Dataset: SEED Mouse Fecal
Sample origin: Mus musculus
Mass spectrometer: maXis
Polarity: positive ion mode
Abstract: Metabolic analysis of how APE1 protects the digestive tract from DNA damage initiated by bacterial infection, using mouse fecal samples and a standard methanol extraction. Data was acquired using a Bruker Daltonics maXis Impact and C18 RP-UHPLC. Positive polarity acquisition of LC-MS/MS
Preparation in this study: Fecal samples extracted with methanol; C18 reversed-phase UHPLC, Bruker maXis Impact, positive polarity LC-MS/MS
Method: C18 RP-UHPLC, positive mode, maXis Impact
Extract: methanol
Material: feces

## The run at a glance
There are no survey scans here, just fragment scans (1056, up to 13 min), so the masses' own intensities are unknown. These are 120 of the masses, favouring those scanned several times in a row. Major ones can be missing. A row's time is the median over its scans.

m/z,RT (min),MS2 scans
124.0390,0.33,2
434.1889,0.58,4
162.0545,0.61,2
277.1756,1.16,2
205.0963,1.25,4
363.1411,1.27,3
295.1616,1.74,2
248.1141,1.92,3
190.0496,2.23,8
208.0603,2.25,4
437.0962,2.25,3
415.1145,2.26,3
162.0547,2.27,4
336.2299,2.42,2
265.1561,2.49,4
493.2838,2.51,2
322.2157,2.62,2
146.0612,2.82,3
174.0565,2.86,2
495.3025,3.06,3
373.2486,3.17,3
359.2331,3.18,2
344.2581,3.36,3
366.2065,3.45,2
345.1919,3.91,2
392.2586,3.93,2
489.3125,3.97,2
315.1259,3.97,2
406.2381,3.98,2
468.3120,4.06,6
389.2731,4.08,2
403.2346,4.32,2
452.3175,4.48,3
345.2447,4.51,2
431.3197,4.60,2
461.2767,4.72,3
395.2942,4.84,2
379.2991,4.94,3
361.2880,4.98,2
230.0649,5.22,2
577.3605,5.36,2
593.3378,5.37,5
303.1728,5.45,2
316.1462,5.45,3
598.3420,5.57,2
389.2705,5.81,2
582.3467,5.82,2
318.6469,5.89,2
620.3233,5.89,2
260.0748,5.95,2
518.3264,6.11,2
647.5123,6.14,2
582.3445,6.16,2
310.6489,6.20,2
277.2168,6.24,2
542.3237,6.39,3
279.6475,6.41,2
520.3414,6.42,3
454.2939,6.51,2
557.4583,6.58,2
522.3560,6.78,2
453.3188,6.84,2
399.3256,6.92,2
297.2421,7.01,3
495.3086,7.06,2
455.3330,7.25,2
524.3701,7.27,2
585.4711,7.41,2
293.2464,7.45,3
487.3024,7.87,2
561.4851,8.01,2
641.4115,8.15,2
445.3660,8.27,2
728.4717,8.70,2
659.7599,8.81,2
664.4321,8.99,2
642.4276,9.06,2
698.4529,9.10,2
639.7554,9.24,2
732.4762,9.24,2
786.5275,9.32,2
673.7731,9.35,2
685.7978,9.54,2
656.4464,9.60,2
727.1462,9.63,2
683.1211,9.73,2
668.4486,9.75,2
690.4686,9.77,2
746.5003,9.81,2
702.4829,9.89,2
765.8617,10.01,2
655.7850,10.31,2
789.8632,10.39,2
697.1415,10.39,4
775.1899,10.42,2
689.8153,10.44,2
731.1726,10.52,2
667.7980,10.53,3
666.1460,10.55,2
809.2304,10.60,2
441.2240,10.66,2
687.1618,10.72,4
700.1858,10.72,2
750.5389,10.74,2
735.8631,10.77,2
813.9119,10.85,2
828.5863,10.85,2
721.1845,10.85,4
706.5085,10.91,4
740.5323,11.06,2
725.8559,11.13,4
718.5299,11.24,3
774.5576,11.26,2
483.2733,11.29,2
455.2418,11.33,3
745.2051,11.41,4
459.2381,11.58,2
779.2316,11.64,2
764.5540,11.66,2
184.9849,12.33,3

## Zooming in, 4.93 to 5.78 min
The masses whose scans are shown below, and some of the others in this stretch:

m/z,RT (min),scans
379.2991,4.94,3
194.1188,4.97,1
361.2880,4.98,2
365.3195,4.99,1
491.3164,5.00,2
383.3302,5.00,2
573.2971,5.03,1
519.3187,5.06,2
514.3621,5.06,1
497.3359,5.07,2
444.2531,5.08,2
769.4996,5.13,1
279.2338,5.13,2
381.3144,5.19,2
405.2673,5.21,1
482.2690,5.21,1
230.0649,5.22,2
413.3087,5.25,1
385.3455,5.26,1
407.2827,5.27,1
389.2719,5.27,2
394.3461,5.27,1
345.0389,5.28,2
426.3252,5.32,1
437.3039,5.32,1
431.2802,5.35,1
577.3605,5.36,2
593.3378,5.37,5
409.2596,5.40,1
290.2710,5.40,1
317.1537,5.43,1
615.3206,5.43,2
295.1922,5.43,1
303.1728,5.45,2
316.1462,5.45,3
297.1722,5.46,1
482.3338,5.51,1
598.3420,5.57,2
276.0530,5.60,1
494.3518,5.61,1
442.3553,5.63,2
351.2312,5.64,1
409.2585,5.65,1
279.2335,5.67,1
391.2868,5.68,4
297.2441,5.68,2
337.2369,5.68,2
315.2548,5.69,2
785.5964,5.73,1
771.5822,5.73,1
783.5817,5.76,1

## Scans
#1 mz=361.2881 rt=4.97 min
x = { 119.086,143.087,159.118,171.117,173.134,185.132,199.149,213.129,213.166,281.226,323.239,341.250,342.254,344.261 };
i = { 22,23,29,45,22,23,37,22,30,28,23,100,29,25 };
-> Tentative composition C22H37N2O2+. This scan alone may not settle the call. Estimated probability 0.82.
Peak formulas, by exact mass:
  344.261: C22H34NO2+
  281.226: C21H29+
  213.166: C16H21+
  199.149: C15H19+
  185.132: C14H17+
  173.134: C13H17+
  171.117: C13H15+
  159.118: C12H15+
  143.087: C11H11+
  119.086: C9H11+

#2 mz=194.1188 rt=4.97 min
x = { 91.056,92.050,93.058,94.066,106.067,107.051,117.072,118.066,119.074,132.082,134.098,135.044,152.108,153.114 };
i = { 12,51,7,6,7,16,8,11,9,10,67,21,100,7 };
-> Likely fusaric acid methyl ester, CCCCc1ccc(C(=O)OC)nc1 (C11H15NO2, [M+H]+). Estimated probability 0.77. Likely class: Pyridines and derivatives.
Ranked candidates for C11H15NO2 [M+H]+:
  77% fusaric acid methyl ester, CCCCc1ccc(C(=O)OC)nc1
  23% something else
Peak formulas, by exact mass:
  152.108: C9H14NO+
  135.044: C8H7O2+
  134.098: C9H12N+
  132.082: C9H10N+
  118.066: C8H8N+
  117.072: C9H9+
  107.051: C7H7O+
  106.067: C7H8N+
  94.066: C6H8N+
  92.050: C6H6N+
  91.056: C7H7+

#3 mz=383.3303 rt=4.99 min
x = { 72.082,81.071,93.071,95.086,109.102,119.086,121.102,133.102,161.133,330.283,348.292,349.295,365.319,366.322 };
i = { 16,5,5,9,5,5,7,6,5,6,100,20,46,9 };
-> Tentative composition C22H43N2O3+. This scan alone may not settle the call. Estimated probability 0.57.
Peak formulas, by exact mass:
  365.319: C22H41N2O2+
  348.292: C22H38NO2+
  330.283: C22H36NO+
  161.133: C12H17+
  133.102: C10H13+
  121.102: C9H13+
  119.086: C9H11+
  109.102: C8H13+
  95.086: C7H11+
  93.071: C7H9+
  81.071: C6H9+
  72.082: C4H10N+

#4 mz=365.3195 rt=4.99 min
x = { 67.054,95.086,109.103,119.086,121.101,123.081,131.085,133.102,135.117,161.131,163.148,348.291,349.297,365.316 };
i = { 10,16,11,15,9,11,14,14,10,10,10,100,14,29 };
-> Tentative composition C22H41N2O2+. Estimated probability 0.77.
Ranked candidates for C22H40N2O2 [M+H]+:
  39% N-(4-aminobutanoyl)octadeca-9,12-dienamide, CCCCCC=CCC=CCCCCCCCC(=O)NC(=O)CCCN
  61% something else
Peak formulas, by exact mass:
  365.316: precursor
  348.291: C22H38NO2+
  163.148: C12H19+
  161.131: C12H17+
  135.117: C10H15+
  133.102: C10H13+
  131.085: C10H11+
  123.081: C8H11O+
  121.101: C9H13+
  119.086: C9H11+
  109.103: C8H13+
  95.086: C7H11+
  67.054: C5H7+

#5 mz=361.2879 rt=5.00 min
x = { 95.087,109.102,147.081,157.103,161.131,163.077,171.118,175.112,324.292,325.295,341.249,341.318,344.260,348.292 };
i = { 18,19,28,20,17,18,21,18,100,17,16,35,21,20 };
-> Tentative composition C22H37N2O2+. This scan alone may not settle the call. Estimated probability 0.87.
Peak formulas, by exact mass:
  344.260: C22H34NO2+
  175.112: C12H15O+
  171.118: C13H15+
  163.077: C10H11O2+
  161.131: C12H17+
  147.081: C10H11O+
  109.102: C8H13+
  95.087: C7H11+

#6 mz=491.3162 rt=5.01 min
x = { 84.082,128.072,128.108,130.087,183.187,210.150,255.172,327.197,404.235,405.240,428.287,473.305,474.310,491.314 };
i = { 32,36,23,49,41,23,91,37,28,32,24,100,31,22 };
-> Tentative composition C27H43N2O6+. This scan alone may not settle the call. Estimated probability 0.65.
Peak formulas, by exact mass:
  491.314: precursor
  473.305: C27H41N2O5+
  327.197: C21H27O3+
  210.150: C12H20NO2+
  183.187: C11H23N2+
  130.087: C6H12NO2+
  128.108: C7H14NO+
  128.072: C6H10NO2+
  84.082: C5H10N+

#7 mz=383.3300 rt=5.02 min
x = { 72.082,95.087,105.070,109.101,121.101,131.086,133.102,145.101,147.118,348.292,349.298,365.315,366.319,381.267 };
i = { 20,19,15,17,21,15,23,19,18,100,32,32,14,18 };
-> Tentative composition C27H43O+.

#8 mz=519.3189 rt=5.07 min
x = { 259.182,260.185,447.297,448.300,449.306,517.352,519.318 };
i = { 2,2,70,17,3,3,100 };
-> C24H48NaO10+; most likely C24H48O10 as [M+Na]+. No structure assigned. Estimated probability 0.84. Likely class: Carboxylic acids and derivatives.
Ranked candidates for C24H48O10 [M+Na]+:
  22% CC(O)COC(C)COC(C)COC(C)COC(C)COC(C)COC(C)COCCC(=O)O
  4% CC(O)COC(C)COC(C)COC(C)COC(C)COC(C)COC(C)COC(C)C(=O)O (in silico)
  3% CCCCCCCOCCOCCOCCOCCOCCOCCOCCOCCC(=O)O
  3% CC(CO)OCC(C)OCC(C)OCC(C)OCC(C)OCC(C)OCC(C)OCCC(=O)O (in silico)
  68% something else

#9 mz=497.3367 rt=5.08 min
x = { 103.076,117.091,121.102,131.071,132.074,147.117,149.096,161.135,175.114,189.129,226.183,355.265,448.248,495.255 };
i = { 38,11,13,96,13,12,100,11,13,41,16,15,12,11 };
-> Comes out with scan 8, and the two masses fit one molecule, C24H48O10, as [M+Na]+ there and [M+H]+ here. That would make the ion C24H49O10+.
Peak formulas, by exact mass:
  189.129: C13H17O+
  175.114: C12H15O+
  149.096: C10H13O+
  147.117: C11H15+
  131.071: C6H11O3+
  121.102: C9H13+
  117.091: C6H13O2+
  103.076: C5H11O2+

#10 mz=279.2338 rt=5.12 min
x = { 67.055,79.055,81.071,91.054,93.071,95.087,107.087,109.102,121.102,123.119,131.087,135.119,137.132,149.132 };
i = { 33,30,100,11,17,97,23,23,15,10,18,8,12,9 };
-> Likely the lipid FA 18:3 (C18H30O2, [M+H]+). Estimated probability 0.81.
Peak formulas, by exact mass:
  149.132: C11H17+
  137.132: C10H17+
  131.087: C10H11+
  123.119: C9H15+
  121.102: C9H13+
  109.102: C8H13+
  107.087: C8H11+
  95.087: C7H11+
  93.071: C7H9+
  91.054: C7H7+
  81.071: C6H9+
  79.055: C6H7+
  67.055: C5H7+

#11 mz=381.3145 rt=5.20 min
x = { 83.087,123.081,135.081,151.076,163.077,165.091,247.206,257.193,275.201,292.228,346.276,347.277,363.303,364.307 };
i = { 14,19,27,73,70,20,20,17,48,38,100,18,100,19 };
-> Tentative composition C22H41N2O3+. Estimated probability 0.75.
Peak formulas, by exact mass:
  363.303: C22H39N2O2+
  346.276: C22H36NO2+
  292.228: C18H30NO2+
  247.206: C17H27O+
  165.091: C10H13O2+
  163.077: C10H11O2+
  151.076: C9H11O2+
  135.081: C9H11O+
  123.081: C8H11O+
  83.087: C6H11+

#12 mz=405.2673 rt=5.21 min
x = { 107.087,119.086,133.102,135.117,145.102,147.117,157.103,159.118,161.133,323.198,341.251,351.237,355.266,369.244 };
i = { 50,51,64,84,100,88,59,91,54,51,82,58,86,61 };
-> Ion formula C24H37O5+; adduct and structure open. Estimated probability 1.00. Likely class: Steroids and steroid derivatives.
Peak formulas, by exact mass:
  369.244: C24H33O3+
  341.251: C23H33O2+
  323.198: C22H27O2+
  161.133: C12H17+
  159.118: C12H15+
  157.103: C12H13+
  147.117: C11H15+
  145.102: C11H13+
  135.117: C10H15+
  133.102: C10H13+
  119.086: C9H11+
  107.087: C8H11+

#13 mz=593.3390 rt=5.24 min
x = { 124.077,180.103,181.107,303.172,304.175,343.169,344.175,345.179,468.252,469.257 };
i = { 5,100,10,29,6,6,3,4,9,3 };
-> C33H45N4O6+; most likely C33H44N4O6 as [M+H]+. No structure assigned. Estimated probability 0.81. Likely class: Tetrapyrroles and derivatives. This scan alone may not settle the call.
Ranked candidates for C33H44N4O6 [M+H]+:
  51% Urobilinogen, CCC1=C(C)C(Cc2[nH]c(Cc3[nH]c(CC4NC(=O)C(C)=C4CC)c(C)c3CCC(=O)O)c(CCC(=O)O)c2C)NC1=O
  5% CCC1=C(C)C(Cc2[nH]c(Cc3[nH]c(CC4NC(=O)C(CC)=C4C)c(C)c3CCC(=O)O)c(CCC(=O)O)c2C)NC1=O
  44% something else
Peak formulas, by exact mass:
  180.103: C10H14NO2+
  124.077: C7H10NO+

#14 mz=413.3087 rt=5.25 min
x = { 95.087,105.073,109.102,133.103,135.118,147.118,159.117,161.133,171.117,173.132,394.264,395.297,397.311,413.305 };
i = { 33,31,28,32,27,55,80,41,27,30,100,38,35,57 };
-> Tentative composition C27H41O3+. This scan alone may not settle the call. Estimated probability 0.84.
Ranked candidates for C27H40O3 [M+H]+:
  8% Calcipotriol, C=C1C(=CC=C2CCCC3(C)C2CCC3C(C)C=CC(O)C2CC2)CC(O)CC1O
  4% C=C1C(=CC=C2CCCC3(C)C2CCC3C(C)C=C=CC(C)(C)O)CC(O)CC1O
  3% C=C1C(=CC=C2CCCC3(C)C(C(C)CC=CC(C)(C)O)=CCC23)CC(O)CC1O
  85% something else
Peak formulas, by exact mass:
  413.305: precursor
  395.297: C27H39O2+
  173.132: C13H17+
  171.117: C13H15+
  161.133: C12H17+
  159.117: C12H15+
  147.118: C11H15+
  135.118: C10H15+
  133.103: C10H13+
  109.102: C8H13+
  95.087: C7H11+

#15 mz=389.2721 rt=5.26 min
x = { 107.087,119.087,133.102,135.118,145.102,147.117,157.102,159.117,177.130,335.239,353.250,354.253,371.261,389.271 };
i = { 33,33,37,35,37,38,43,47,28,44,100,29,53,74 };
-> Ion formula C24H37O4+; adduct and structure open. Estimated probability 1.00. Likely class: Steroids and steroid derivatives.
Peak formulas, by exact mass:
  389.271: precursor
  371.261: C24H35O3+
  353.250: C24H33O2+
  335.239: C24H31O+
  177.130: C12H17O+
  159.117: C12H15+
  157.102: C12H13+
  147.117: C11H15+
  145.102: C11H13+
  135.118: C10H15+
  133.102: C10H13+
  119.087: C9H11+
  107.087: C8H11+

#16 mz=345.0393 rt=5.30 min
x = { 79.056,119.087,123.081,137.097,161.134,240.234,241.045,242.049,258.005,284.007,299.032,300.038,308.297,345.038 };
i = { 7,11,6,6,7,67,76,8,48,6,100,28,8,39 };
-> C16H13N2O3S2+; most likely C16H12N2O3S2 as [M+H]+. No structure assigned. This scan alone may not settle the call. Estimated probability 0.75.
Peak formulas, by exact mass:
  345.038: precursor
  299.032: C15H11N2OS2+
  258.005: C13H8NOS2+
  79.056: C6H7+

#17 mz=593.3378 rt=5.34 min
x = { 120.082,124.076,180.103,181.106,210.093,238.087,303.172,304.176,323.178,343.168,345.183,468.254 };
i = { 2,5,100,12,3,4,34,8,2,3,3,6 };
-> C33H45N4O6+; most likely C33H44N4O6 as [M+H]+. No structure assigned. Estimated probability 0.83. Likely class: Tetrapyrroles and derivatives. This scan alone may not settle the call.
Ranked candidates for C33H44N4O6 [M+H]+:
  38% Urobilinogen, CCC1=C(C)C(Cc2[nH]c(Cc3[nH]c(CC4NC(=O)C(C)=C4CC)c(C)c3CCC(=O)O)c(CCC(=O)O)c2C)NC1=O
  12% CCC1=C(C)C(Cc2[nH]c(Cc3[nH]c(CC4NC(=O)C(CC)=C4C)c(C)c3CCC(=O)O)c(CCC(=O)O)c2C)NC1=O
  50% something else
Peak formulas, by exact mass:
  238.087: C15H12NO2+
  180.103: C10H14NO2+
  124.076: C7H10NO+

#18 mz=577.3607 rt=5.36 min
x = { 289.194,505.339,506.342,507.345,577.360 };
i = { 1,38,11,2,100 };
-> C27H54NaO11+; most likely C27H54O11 as [M+Na]+. No structure assigned. This ion alone may not settle the call. Estimated probability 0.72.

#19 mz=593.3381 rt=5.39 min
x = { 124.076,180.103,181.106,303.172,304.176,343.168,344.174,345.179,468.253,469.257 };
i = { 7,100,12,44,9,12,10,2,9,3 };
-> Comes out with scan 18, and the two masses fit one molecule, C27H54O11, as [M+Na]+ there and [M+K]+ here. From this scan alone: Tentatively Urobilinogen, CCC1=C(C)C(Cc2[nH]c(Cc3[nH]c(CC4NC(=O)C(C)=C4CC)c(C)c3CCC(=O)O)c(CCC(=O)O)c2C)NC1=O (C33H44N4O6, [M+H]+). Estimated probability 0.59. Likely class: Tetrapyrroles and derivatives. This scan alone may not settle the call.
Ranked candidates for C33H44N4O6 [M+H]+:
  59% Urobilinogen, CCC1=C(C)C(Cc2[nH]c(Cc3[nH]c(CC4NC(=O)C(C)=C4CC)c(C)c3CCC(=O)O)c(CCC(=O)O)c2C)NC1=O
  5% CCC1=C(C)C(Cc2[nH]c(Cc3[nH]c(CC4NC(=O)C(CC)=C4C)c(C)c3CCC(=O)O)c(CCC(=O)O)c2C)NC1=O
  36% something else
Peak formulas, by exact mass:
  344.174: C22H22N3O+
  180.103: C10H14NO2+
  124.076: C7H10NO+

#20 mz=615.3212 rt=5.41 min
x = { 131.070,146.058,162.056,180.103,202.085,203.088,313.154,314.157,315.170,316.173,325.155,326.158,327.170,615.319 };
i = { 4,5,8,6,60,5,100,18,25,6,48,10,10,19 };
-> Elutes with scan 19, and the two masses fit one molecule, C33H44N4O6, as [M+H]+ there and [M+Na]+ here. Tentatively Urobilinogen, CCC1=C(C)C(Cc2[nH]c(Cc3[nH]c(CC4NC(=O)C(C)=C4CC)c(C)c3CCC(=O)O)c(CCC(=O)O)c2C)NC1=O (C33H44N4O6, [M+Na]+). This scan alone may not settle the call. Estimated probability 0.57.
Ranked candidates for C33H44N4O6 [M+Na]+:
  57% Urobilinogen, CCC1=C(C)C(Cc2[nH]c(Cc3[nH]c(CC4NC(=O)C(C)=C4CC)c(C)c3CCC(=O)O)c(CCC(=O)O)c2C)NC1=O
  6% CCC1=C(C)C(Cc2[nH]c(Cc3[nH]c(CC4NC(=O)C(CC)=C4C)c(C)c3CCC(=O)O)c(CCC(=O)O)c2C)NC1=O
  37% something else
Peak formulas, by exact mass:
  180.103: C10H14NO2+
  162.056: C9H8NO2+

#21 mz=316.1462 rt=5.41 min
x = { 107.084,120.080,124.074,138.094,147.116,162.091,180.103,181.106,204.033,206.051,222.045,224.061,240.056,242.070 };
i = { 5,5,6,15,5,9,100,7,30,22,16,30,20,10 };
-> Probably not a sample metabolite as such: calcium adduct ion, CaC13H26NO5+. Estimated probability 0.51.

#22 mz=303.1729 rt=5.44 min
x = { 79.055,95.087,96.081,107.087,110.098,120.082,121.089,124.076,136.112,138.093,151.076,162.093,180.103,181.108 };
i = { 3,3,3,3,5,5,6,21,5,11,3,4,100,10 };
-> Tentative composition C17H23N2O3+. This scan alone may not settle the call. Estimated probability 0.68.
Peak formulas, by exact mass:
  180.103: C10H14NO2+
  162.093: C10H12NO+
  138.093: C8H12NO+
  136.112: C9H14N+
  124.076: C7H10NO+
  120.082: C8H10N+
  110.098: C7H12N+

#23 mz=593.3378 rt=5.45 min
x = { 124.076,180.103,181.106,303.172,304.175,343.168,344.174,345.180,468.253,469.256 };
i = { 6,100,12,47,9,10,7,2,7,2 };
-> Elutes with scan 18, and together they fit one molecule, C27H54O11, as [M+Na]+ there and [M+K]+ here. From this scan alone: Tentatively Urobilinogen, CCC1=C(C)C(Cc2[nH]c(Cc3[nH]c(CC4NC(=O)C(C)=C4CC)c(C)c3CCC(=O)O)c(CCC(=O)O)c2C)NC1=O (C33H44N4O6, [M+H]+). Estimated probability 0.55. Likely class: Tetrapyrroles and derivatives. This scan alone may not settle the call.
Ranked candidates for C33H44N4O6 [M+H]+:
  55% Urobilinogen, CCC1=C(C)C(Cc2[nH]c(Cc3[nH]c(CC4NC(=O)C(C)=C4CC)c(C)c3CCC(=O)O)c(CCC(=O)O)c2C)NC1=O
  5% CCC1=C(C)C(Cc2[nH]c(Cc3[nH]c(CC4NC(=O)C(CC)=C4C)c(C)c3CCC(=O)O)c(CCC(=O)O)c2C)NC1=O
  40% something else
Peak formulas, by exact mass:
  344.174: C22H22N3O+
  180.103: C10H14NO2+
  124.076: C7H10NO+

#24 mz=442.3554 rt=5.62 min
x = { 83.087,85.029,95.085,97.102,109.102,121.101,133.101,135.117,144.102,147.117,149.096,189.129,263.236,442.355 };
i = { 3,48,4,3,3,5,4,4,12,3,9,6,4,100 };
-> Tentatively the lipid CAR 18:1;O (C25H47NO5, [M+H]+). This scan alone may not settle the call. Estimated probability 0.64.
Peak formulas, by exact mass:
  442.355: precursor
  263.236: C18H31O+
  189.129: C13H17O+
  149.096: C10H13O+
  147.117: C11H15+
  144.102: C7H14NO2+
  135.117: C10H15+
  133.101: C10H13+
  121.101: C9H13+
  109.102: C8H13+
  97.102: C7H13+
  95.085: C7H11+
  85.029: C4H5O2+
  83.087: C6H11+

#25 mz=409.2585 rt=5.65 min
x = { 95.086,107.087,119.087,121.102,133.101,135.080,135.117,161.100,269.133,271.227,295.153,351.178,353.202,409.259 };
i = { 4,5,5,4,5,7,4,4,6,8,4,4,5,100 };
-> Tentative composition C23H37O6+. Estimated probability 0.54.
Peak formulas, by exact mass:
  409.259: precursor
  351.178: C19H27O6+
  295.153: C16H23O5+
  271.227: C16H31O3+
  135.117: C10H15+
  135.080: C9H11O+
  133.101: C10H13+
  121.102: C9H13+
  119.087: C9H11+
  107.087: C8H11+
  95.086: C7H11+

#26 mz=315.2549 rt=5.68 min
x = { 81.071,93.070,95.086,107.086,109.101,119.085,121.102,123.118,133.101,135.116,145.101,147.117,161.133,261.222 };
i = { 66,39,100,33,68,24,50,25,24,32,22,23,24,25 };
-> Ion formula C18H35O4+; adduct and structure open. This ion alone may not settle the call. Estimated probability 0.98.
Peak formulas, by exact mass:
  261.222: C18H29O+
  161.133: C12H17+
  147.117: C11H15+
  145.101: C11H13+
  135.116: C10H15+
  133.101: C10H13+
  123.118: C9H15+
  121.102: C9H13+
  119.085: C9H11+
  109.101: C8H13+
  107.086: C8H11+
  95.086: C7H11+
  93.070: C7H9+
  81.071: C6H9+

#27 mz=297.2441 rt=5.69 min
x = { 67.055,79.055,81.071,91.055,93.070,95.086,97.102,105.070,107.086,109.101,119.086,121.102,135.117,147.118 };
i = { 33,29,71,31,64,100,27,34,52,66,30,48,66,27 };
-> Tentatively the lipid FA 18:2;O (C18H32O3, [M+H]+). Estimated probability 0.54.
Peak formulas, by exact mass:
  147.118: C11H15+
  135.117: C10H15+
  121.102: C9H13+
  119.086: C9H11+
  109.101: C8H13+
  107.086: C8H11+
  105.070: C8H9+
  97.102: C7H13+
  95.086: C7H11+
  93.070: C7H9+
  91.055: C7H7+
  81.071: C6H9+
  79.055: C6H7+
  67.055: C5H7+

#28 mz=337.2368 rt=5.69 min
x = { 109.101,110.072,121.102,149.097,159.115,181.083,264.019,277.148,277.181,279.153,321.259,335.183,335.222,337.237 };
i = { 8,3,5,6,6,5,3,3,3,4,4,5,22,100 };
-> Tentative composition C20H33O4+. This scan alone may not settle the call.

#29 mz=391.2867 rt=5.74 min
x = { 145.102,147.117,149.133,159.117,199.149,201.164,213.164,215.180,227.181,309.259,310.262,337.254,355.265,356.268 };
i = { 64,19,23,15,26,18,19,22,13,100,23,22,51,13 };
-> Ion formula C24H39O4+; adduct and structure open. Estimated probability 1.00. Likely class: Steroids and steroid derivatives. May be an in-source fragment.
Peak formulas, by exact mass:
  355.265: C24H35O2+
  337.254: C24H33O+
  309.259: C23H33+
  227.181: C17H23+
  215.180: C16H23+
  213.164: C16H21+
  201.164: C15H21+
  199.149: C15H19+
  159.117: C12H15+
  149.133: C11H17+
  147.117: C11H15+
  145.102: C11H13+

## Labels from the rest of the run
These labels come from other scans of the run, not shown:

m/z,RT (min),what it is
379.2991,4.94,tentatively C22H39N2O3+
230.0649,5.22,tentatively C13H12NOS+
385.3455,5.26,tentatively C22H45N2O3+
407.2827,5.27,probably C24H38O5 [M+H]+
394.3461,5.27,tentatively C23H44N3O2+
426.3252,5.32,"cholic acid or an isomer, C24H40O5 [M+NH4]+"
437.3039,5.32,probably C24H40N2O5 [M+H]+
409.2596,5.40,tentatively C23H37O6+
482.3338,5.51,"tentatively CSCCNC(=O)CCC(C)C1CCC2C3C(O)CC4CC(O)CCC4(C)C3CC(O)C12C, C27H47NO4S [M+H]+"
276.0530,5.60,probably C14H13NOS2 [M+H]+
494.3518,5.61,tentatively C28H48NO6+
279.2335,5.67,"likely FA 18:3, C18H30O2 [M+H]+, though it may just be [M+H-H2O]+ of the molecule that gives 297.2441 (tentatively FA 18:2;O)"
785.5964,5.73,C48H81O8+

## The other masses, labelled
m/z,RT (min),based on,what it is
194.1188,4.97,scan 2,"likely fusaric acid methyl ester, C11H15NO2 [M+H]+"
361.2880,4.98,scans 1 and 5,tentatively C22H37N2O2+
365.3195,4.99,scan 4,tentatively C22H41N2O2+
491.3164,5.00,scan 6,tentatively C27H43N2O6+
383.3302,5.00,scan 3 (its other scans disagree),tentatively C22H43N2O3+
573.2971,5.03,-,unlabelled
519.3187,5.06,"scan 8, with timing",probably [M+Na]+ of the molecule that gives 497.3359 (C24H48O10)
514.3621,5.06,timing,probably [M+NH4]+ of the molecule that gives 497.3359 (C24H48O10)
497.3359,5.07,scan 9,probably C24H48O10 [M+H]+
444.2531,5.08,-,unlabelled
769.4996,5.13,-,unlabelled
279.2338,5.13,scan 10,"likely FA 18:3, C18H30O2 [M+H]+"
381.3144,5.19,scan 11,tentatively C22H41N2O3+
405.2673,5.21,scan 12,C24H37O5+
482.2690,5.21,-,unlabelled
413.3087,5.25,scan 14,tentatively C27H41O3+
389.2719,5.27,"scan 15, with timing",probably [M+H-H2O]+ of the molecule that gives 407.2827 (C24H38O5)
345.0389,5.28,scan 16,probably C16H12N2O3S2 [M+H]+
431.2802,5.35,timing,probably [M+Na]+ of the molecule that gives 426.3252 (cholic acid or an isomer)
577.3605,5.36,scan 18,probably C27H54O11 [M+Na]+
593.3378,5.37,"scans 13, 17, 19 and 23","tentatively Urobilinogen, C33H44N4O6 [M+H]+"
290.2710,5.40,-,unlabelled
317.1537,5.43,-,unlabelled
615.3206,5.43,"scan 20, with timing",probably [M+Na]+ of the molecule that gives 593.3378 (tentatively Urobilinogen)
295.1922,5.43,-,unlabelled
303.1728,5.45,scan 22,tentatively C17H23N2O3+
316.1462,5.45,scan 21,probably a calcium adduct ion
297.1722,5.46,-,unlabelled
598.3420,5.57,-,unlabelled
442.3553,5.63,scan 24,"tentatively CAR 18:1;O, C25H47NO5 [M+H]+"
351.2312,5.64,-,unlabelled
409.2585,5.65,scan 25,tentatively C23H37O6+
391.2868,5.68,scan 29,C24H39O4+
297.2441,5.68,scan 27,"tentatively FA 18:2;O, C18H32O3 [M+H]+"
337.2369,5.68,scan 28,tentatively C20H33O4+
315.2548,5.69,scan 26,probably C18H35O4+
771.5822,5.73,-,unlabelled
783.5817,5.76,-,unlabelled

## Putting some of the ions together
- At 5.07 min, 3 masses probably come from one molecule, C24H48O10: 497.3359 [M+H]+, 519.3187 [M+Na]+ and 514.3621 [M+NH4]+.
- At 5.27 min, 2 masses probably come from one molecule, C24H38O5: 407.2827 [M+H]+ and 389.2719 [M+H-H2O]+.
- At 5.32 min, 2 masses probably come from one molecule, cholic acid or an isomer (C24H40O5): 426.3252 [M+NH4]+ and 431.2802 [M+Na]+.
- At 5.37 min, 2 masses probably come from one molecule, tentatively Urobilinogen (C33H44N4O6): 593.3378 [M+H]+ and 615.3206 [M+Na]+.